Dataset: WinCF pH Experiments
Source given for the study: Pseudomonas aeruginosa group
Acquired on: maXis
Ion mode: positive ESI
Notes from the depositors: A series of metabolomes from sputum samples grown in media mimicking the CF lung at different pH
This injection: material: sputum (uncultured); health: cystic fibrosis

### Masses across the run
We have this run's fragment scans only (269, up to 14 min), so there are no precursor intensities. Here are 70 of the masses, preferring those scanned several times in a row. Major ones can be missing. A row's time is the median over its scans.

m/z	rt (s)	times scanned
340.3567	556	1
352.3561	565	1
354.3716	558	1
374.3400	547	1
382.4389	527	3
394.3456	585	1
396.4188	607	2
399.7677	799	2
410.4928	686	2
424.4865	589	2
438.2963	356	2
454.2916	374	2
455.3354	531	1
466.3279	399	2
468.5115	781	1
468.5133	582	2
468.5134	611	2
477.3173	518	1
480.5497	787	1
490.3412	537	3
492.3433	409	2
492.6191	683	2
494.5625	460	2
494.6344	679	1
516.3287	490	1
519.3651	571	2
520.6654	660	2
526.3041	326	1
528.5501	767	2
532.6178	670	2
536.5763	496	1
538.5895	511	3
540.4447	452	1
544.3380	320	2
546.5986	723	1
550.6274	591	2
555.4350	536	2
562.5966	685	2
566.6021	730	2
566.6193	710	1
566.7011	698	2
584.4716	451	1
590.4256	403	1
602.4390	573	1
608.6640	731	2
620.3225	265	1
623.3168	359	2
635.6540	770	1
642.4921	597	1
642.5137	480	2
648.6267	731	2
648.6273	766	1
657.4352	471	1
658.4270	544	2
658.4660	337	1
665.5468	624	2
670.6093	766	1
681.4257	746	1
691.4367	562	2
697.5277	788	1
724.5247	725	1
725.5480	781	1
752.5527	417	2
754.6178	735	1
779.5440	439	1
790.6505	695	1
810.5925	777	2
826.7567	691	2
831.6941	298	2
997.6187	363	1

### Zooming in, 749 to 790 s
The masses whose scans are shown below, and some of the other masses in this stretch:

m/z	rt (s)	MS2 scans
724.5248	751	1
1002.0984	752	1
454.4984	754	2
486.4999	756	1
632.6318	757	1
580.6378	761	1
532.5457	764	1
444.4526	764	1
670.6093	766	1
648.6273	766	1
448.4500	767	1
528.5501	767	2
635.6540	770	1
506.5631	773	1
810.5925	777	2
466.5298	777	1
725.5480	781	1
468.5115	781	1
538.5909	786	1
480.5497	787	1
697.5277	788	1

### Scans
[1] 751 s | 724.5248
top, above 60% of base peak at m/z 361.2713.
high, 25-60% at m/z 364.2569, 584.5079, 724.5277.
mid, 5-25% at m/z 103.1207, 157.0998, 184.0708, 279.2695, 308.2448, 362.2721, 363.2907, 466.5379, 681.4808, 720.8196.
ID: Ion formula probably C41H75NO7P+.

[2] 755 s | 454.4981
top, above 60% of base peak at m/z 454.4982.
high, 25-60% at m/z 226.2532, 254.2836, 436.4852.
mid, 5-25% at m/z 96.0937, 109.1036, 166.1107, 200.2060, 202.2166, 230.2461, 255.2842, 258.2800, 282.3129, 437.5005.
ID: Ion formula C30H64NO+; adduct and structure open.

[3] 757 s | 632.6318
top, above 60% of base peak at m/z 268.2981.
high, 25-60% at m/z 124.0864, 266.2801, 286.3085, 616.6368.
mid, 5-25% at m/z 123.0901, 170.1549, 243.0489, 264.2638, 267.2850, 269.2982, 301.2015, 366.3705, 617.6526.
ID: Ion formula probably C42H82NO2+. A better scan would help confirm this. Some main peaks are unassigned, so the spectrum may be mixed.

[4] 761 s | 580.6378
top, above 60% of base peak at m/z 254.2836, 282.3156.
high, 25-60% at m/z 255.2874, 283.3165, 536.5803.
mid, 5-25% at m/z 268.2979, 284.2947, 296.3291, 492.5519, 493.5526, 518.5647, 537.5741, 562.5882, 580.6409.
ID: Ion formula probably C39H82NO+.
Peak formulas, by exact mass:
  580.6409: C39H82NO+ (precursor)
  518.5647: C36H72N+
  492.5519: C34H70N+ loss of C5H12O
  296.3291: C20H42N+
  284.2947: C18H38NO+
  282.3156: C19H40N+
  268.2979: C18H38N+
  254.2836: C17H36N+
Ranked candidates for C39H81NO [M+H]+:
  N-hexadecyl-N-pentoxyoctadecan-1-amine, CCCCCCCCCCCCCCCCCCN(CCCCCCCCCCCCCCCC)OCCCCC: 9%
  39-aminononatriacontan-1-ol, NCCCCCCCCCCCCCCCCCCCCCCCCCCCCCCCCCCCCCCCO: 3%
  not listed: 88%

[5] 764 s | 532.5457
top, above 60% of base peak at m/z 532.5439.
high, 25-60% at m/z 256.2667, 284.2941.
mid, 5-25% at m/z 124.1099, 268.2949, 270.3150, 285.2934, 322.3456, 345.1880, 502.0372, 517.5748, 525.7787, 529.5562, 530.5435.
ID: Ion formula probably C36H70NO+. Some main peaks are unassigned, so the spectrum may be mixed.

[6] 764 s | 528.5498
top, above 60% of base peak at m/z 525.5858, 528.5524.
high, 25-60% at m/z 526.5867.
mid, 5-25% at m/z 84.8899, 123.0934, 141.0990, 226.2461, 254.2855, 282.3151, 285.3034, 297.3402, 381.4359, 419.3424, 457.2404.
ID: Ion formula probably C37H70N+. Some main peaks are unassigned, so the spectrum may be mixed.

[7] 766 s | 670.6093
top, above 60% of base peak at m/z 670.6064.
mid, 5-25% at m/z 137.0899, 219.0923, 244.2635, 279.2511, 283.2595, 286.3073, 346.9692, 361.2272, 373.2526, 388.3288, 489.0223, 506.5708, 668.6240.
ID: Ion formula C42H81NNaO3+; adduct and structure open. Another ion of the same compound would help confirm this.

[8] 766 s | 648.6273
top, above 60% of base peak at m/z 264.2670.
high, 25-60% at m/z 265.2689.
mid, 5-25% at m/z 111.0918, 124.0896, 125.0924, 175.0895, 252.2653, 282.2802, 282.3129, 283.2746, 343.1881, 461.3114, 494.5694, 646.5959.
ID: Cer 18:1;O2/24:1, C42H81NO3, [M+H]+; ceramide by its class-specific fragments.
Peak formulas, by exact mass:
  282.2802: C18H36NO+
  264.2670: C18H34N+

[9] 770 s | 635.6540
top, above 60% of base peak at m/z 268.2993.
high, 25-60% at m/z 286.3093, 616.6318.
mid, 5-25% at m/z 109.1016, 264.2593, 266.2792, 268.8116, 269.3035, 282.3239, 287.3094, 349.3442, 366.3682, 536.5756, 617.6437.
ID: Neutral losses: H2O to 617.6437. Small ions: 109.1016 C8H13+. No confident formula. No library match.

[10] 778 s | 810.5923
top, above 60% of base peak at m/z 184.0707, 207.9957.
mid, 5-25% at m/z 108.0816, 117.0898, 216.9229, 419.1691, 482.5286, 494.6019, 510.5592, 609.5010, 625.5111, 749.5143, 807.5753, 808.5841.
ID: Ion formula probably C44H86NNaO8P+. Another ion of the same compound would help confirm this.
Peak formulas, by exact mass:
  510.5592: C34H72NO+
  482.5286: C32H68NO+
  117.0898: C6H13O2+
  108.0816: C7H10N+

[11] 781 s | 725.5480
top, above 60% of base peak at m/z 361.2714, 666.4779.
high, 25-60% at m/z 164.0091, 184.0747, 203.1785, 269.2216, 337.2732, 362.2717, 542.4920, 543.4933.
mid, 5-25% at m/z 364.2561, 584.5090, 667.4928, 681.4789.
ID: Ion formula probably C40H79NaO7P+. Another ion of the same compound would help confirm this.

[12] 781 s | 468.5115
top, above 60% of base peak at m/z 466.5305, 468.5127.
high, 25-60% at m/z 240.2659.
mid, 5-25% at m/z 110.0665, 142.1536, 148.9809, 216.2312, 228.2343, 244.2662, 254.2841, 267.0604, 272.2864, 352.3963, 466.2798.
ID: Ion formula probably C31H66NO+. A better scan would help confirm this.

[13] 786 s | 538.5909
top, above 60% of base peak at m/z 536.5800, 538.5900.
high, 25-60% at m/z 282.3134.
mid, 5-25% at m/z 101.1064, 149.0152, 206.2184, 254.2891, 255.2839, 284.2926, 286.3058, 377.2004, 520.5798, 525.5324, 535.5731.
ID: Ion formula probably C36H76NO+.

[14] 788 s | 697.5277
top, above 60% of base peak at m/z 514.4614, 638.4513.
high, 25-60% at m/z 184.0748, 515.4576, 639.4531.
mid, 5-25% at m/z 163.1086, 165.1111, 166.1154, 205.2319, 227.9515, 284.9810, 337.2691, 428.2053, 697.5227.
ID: Tentatively the lipid SM 34:4;O2 (C39H73N2O6P, [M+H]+).
Peak formulas, by exact mass:
  697.5227: C39H74N2O6P+ (precursor)
  639.4531: C35H64N2O6P+ loss of C4H10
  638.4513: C36H65NO6P+ loss of C3H9N
  514.4614: C34H60NO2+
  184.0748: C12H10NO+
  163.1086: C6H15N2O3+

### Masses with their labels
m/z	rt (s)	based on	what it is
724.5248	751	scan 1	tentatively C41H75NO7P+
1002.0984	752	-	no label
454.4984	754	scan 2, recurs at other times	probably C30H64NO+ (perhaps background, or a peak's tail)
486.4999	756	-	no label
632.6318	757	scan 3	tentatively C42H82NO2+ (the spectrum may be mixed)
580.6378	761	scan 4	tentatively C39H82NO+
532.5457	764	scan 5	tentatively C36H70NO+ (the spectrum may be mixed)
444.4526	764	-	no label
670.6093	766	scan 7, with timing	probably [M+Na]+ of the molecule that gives 648.6273 (Cer 18:1;O2/24:1)
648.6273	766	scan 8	Cer 18:1;O2/24:1, C42H81NO3 [M+H]+
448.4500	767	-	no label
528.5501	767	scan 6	tentatively C37H70N+ (the spectrum may be mixed)
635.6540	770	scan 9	no label
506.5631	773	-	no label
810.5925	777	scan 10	tentatively C44H86NNaO8P+
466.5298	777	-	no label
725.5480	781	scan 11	tentatively C40H79NaO7P+
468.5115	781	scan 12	tentatively C31H66NO+
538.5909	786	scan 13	tentatively C36H76NO+
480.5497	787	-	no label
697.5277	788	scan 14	tentatively SM 34:4;O2, C39H73N2O6P [M+H]+

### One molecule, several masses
- At 766 s, 2 masses probably come from one molecule, Cer 18:1;O2/24:1 (C42H81NO3): 648.6273 [M+H]+ and 670.6093 [M+Na]+.